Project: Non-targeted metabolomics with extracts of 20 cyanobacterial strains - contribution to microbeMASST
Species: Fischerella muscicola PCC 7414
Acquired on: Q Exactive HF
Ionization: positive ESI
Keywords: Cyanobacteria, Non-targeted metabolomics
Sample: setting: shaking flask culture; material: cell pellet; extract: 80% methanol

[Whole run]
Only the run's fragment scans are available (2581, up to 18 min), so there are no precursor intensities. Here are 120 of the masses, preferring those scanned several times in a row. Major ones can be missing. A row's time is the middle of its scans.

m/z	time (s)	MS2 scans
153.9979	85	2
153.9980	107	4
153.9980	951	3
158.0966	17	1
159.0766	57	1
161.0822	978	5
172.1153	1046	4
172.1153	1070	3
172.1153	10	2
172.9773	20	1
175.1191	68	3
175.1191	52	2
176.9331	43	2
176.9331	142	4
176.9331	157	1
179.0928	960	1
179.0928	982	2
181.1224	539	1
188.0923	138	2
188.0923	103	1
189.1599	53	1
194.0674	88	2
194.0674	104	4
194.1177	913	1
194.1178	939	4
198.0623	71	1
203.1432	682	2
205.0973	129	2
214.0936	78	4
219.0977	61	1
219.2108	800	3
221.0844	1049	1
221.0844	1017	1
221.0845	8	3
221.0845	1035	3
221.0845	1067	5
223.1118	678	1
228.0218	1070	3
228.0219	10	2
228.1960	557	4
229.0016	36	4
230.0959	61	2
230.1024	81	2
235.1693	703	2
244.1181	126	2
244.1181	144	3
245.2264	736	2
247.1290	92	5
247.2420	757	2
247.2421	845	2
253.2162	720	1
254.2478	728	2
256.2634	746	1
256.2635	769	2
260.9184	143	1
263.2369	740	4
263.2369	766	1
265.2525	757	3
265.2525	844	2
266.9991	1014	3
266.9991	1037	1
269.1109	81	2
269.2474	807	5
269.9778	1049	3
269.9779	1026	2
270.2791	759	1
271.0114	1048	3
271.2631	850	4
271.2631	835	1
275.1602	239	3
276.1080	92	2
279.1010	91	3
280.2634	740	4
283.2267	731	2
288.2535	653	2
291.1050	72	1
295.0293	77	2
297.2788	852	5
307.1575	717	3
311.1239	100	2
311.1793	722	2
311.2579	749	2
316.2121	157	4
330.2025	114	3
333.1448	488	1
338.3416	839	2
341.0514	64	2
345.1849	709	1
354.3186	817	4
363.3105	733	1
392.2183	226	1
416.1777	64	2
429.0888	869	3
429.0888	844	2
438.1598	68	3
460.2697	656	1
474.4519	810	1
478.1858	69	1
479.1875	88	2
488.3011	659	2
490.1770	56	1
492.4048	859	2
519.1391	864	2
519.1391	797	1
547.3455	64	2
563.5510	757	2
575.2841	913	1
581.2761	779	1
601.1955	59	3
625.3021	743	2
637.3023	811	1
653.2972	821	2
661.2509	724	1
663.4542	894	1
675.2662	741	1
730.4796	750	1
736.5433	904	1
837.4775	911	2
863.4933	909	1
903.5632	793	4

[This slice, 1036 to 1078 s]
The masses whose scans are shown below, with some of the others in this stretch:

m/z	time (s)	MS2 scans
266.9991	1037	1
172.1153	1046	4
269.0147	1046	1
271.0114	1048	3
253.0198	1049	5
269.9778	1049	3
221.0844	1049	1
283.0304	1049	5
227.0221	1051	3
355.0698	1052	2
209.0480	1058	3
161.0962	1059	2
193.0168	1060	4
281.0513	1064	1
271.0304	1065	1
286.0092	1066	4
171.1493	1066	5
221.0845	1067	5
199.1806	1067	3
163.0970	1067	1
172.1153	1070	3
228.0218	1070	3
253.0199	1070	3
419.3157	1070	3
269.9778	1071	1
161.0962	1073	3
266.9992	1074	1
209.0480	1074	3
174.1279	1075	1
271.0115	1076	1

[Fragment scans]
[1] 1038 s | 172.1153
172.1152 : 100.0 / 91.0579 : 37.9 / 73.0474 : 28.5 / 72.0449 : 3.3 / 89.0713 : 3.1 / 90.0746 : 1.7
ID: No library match. No formula scored well. Small ions: 89.0713 C3H9N2O+.

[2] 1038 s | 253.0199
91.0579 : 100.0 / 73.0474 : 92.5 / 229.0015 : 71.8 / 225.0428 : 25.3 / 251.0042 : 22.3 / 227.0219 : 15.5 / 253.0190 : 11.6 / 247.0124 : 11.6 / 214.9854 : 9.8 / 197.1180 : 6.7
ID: Likely iron adduct ion: FeC7H17O4S+.

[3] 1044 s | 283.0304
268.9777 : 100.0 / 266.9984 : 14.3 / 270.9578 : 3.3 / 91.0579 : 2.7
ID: Likely inorganic or metal-containing ion.

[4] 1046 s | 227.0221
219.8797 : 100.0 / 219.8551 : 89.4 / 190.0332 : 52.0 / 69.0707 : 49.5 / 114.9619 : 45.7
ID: Likely inorganic or metal-containing ion.

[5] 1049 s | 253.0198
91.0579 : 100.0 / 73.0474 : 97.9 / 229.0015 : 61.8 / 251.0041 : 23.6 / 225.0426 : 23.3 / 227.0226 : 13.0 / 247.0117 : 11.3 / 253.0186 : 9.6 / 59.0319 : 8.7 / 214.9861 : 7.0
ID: Likely iron adduct ion: FeC7H17O4S+.

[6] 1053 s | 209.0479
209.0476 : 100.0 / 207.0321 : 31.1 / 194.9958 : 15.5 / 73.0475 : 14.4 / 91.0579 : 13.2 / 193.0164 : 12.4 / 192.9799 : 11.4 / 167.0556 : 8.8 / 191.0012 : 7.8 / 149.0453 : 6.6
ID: Likely siloxane background ion.

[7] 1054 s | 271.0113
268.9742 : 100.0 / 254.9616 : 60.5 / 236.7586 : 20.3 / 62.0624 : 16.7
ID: Likely inorganic or metal-containing ion.

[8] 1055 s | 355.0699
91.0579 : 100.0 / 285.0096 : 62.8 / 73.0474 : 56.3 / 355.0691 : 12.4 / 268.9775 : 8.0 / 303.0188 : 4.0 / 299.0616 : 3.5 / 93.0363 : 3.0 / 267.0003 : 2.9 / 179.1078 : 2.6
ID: Likely siloxane background ion.

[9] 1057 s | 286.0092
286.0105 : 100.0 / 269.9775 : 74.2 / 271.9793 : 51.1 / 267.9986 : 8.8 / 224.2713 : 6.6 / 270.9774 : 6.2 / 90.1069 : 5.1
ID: Likely inorganic or metal-containing ion. A better scan would help confirm this.

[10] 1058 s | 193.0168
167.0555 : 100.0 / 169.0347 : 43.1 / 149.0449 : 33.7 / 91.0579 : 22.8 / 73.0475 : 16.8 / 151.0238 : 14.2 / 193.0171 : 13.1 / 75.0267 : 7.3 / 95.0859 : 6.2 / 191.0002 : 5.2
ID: Likely siloxane background ion.

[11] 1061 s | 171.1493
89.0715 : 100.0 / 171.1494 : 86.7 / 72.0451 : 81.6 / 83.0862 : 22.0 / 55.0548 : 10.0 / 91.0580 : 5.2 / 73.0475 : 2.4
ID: Likely formula C9H18N2O ([M+H]+, ion C9H19N2O+).
Ranked candidates for C9H18N2O [M+H]+: 3-Cyclohexyl-1,1-dimethylurea, CN(C)C(=O)NC1CCCCC1, p=28%; other, p=72%
Assigned peaks: 55.0548 C4H7+; 72.0451 C3H6NO+; 83.0862 C6H11+; 89.0715 C3H9N2O+; 171.1494 C9H19N2O+ precursor

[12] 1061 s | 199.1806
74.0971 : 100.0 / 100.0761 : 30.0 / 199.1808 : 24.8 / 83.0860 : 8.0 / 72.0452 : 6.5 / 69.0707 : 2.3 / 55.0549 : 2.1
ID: Likely formula C11H22N2O ([M+H]+, ion C11H23N2O+). Likely class: Organic carbonic acids and derivatives.
Ranked candidates for C11H22N2O [M+H]+: 3-cyclohexyl-1,1-diethylurea, CCN(CC)C(=O)NC1CCCCC1, p=20%; other, p=80%
Assigned peaks: 72.0452 C3H6NO+; 74.0971 C4H12N+; 83.0860 C6H11+; 100.0761 C5H10NO+; 199.1808 C11H23N2O+ precursor

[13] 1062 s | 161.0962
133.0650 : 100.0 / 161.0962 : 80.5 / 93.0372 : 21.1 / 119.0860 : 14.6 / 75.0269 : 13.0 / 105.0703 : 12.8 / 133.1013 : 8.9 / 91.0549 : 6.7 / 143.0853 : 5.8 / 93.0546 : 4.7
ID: Composition C11H13O+; not identified further.
Assigned peaks: 91.0549 C7H7+; 105.0703 C8H9+; 119.0860 C9H11+; 133.0650 C9H9O+; 133.1013 C10H13+; 143.0853 C11H11+; 161.0962 C11H13O+ precursor

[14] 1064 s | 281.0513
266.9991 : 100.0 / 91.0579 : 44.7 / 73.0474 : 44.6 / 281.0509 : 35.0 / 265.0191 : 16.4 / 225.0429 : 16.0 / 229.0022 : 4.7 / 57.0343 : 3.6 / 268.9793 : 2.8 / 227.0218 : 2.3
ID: Likely siloxane background ion.

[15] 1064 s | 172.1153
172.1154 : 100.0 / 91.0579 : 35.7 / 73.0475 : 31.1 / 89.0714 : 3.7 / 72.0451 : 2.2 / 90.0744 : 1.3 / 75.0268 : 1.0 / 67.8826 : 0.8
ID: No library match. No formula scored well.

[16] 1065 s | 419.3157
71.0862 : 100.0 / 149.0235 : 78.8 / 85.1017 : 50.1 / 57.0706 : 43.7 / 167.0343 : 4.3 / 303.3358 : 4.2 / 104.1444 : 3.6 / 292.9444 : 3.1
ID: Formula only (level 4): C26H42O4, [M+H]+.
Assigned peaks: 57.0706 C4H9+; 71.0862 C5H11+; 85.1017 C6H13+; 149.0235 C8H5O3+; 167.0343 C8H7O4+

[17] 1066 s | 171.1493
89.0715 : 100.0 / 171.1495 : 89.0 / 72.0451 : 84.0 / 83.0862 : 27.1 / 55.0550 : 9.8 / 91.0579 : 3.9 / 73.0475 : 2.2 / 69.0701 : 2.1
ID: Likely formula C9H18N2O ([M+H]+, ion C9H19N2O+).
Ranked candidates for C9H18N2O [M+H]+: 3-Cyclohexyl-1,1-dimethylurea, CN(C)C(=O)NC1CCCCC1, p=28%; other, p=72%
Assigned peaks: 55.0550 C4H7+; 72.0451 C3H6NO+; 83.0862 C6H11+; 89.0715 C3H9N2O+; 171.1495 C9H19N2O+ precursor

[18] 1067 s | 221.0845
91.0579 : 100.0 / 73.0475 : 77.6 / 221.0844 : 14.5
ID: Likely metal adduct ion.

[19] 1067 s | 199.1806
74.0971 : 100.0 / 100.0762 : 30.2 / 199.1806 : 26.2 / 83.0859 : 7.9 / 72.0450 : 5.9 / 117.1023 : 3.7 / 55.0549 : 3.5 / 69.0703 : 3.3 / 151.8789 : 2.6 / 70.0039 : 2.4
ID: Likely formula C11H22N2O ([M+H]+, ion C11H23N2O+). Likely class: Organic carbonic acids and derivatives.
Ranked candidates for C11H22N2O [M+H]+: 3-cyclohexyl-1,1-diethylurea, CCN(CC)C(=O)NC1CCCCC1, p=20%; other, p=80%
Assigned peaks: 72.0450 C3H6NO+; 74.0971 C4H12N+; 83.0859 C6H11+; 100.0762 C5H10NO+; 199.1806 C11H23N2O+ precursor

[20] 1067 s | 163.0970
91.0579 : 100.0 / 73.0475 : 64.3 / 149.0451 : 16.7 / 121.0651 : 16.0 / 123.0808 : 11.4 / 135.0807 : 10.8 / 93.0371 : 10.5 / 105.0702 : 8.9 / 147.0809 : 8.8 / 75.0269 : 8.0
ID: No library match. No formula scored well.

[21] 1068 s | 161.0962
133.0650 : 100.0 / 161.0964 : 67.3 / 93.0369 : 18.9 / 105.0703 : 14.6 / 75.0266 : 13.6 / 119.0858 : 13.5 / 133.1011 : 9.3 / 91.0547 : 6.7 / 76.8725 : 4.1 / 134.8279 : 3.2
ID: Composition C11H13O+; not identified further.
Assigned peaks: 91.0547 C7H7+; 105.0703 C8H9+; 119.0858 C9H11+; 133.0650 C9H9O+; 133.1011 C10H13+; 161.0964 C11H13O+ precursor

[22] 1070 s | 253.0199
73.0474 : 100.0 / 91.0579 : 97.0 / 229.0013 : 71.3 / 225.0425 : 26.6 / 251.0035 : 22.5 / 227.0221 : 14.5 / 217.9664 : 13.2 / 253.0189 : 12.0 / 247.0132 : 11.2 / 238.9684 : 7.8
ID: Likely iron adduct ion: FeC7H17O4S+.

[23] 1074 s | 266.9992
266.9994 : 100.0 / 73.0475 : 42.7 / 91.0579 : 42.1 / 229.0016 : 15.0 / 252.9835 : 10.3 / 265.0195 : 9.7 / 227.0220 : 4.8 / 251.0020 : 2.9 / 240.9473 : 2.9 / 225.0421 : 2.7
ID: Likely metal adduct ion.

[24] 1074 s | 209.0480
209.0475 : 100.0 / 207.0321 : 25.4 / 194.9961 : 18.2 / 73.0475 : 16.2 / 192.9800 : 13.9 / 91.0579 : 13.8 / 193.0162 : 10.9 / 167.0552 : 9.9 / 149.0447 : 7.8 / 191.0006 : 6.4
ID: Likely siloxane background ion.

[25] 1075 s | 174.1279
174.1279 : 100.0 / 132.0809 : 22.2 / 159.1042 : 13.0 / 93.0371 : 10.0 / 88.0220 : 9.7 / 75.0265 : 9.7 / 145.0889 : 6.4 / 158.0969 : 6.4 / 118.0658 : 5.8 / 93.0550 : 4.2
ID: [M+H]+ of C12H15N; best candidate, uncertain: 2,2,4-Trimethyl-1,2-dihydroquinoline, CC1=CC(C)(C)Nc2ccccc21.
Ranked candidates for C12H15N [M+H]+: 2,2,4-Trimethyl-1,2-dihydroquinoline, CC1=CC(C)(C)Nc2ccccc21, p=69%; other, p=31%
Assigned peaks: 118.0658 C8H8N+; 132.0809 C9H10N+; 145.0889 C10H11N+•; 158.0969 C11H12N+; 159.1042 C11H13N+•; 174.1279 C12H16N+ precursor

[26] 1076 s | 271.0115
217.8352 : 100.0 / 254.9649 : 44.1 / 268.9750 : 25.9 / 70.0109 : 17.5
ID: Likely inorganic or metal-containing ion.

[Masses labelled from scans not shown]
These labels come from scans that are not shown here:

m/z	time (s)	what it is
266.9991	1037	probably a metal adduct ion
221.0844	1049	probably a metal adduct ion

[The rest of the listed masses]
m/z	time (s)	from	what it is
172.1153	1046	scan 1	unlabelled
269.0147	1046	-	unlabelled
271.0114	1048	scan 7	probably an inorganic or metal-containing ion
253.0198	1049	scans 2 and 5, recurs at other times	probably an iron adduct ion (perhaps background, or a peak's tail)
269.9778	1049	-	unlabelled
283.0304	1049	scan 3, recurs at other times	probably an inorganic or metal-containing ion (perhaps background, or a peak's tail)
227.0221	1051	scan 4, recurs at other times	probably an inorganic or metal-containing ion (perhaps background, or a peak's tail)
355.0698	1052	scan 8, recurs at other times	probably a siloxane background ion (perhaps background, or a peak's tail)
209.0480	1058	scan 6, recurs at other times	probably a siloxane background ion (perhaps background, or a peak's tail)
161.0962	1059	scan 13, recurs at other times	C11H13O+ (perhaps background, or a peak's tail)
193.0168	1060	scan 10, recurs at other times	probably a siloxane background ion (perhaps background, or a peak's tail)
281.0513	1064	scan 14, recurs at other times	probably a siloxane background ion (perhaps background, or a peak's tail)
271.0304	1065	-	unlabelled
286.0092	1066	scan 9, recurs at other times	probably an inorganic or metal-containing ion (perhaps background, or a peak's tail)
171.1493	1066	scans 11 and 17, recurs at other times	probably C9H18N2O [M+H]+ (perhaps background, or a peak's tail)
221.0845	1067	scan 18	probably a metal adduct ion
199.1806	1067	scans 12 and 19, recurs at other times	probably C11H22N2O [M+H]+ (perhaps background, or a peak's tail)
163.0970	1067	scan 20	unlabelled
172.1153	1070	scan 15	unlabelled
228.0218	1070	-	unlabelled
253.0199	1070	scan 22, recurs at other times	probably an iron adduct ion (perhaps background, or a peak's tail)
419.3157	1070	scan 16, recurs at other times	probably C26H42O4 [M+H]+ (perhaps background, or a peak's tail)
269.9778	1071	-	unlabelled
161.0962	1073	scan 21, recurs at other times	C11H13O+ (perhaps background, or a peak's tail)
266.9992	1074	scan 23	probably a metal adduct ion
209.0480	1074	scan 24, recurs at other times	probably a siloxane background ion (perhaps background, or a peak's tail)
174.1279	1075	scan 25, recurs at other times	tentatively 2,2,4-Trimethyl-1,2-dihydroquinoline, C12H15N [M+H]+, usually a lab contaminant (perhaps background, or a peak's tail)
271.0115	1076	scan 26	probably an inorganic or metal-containing ion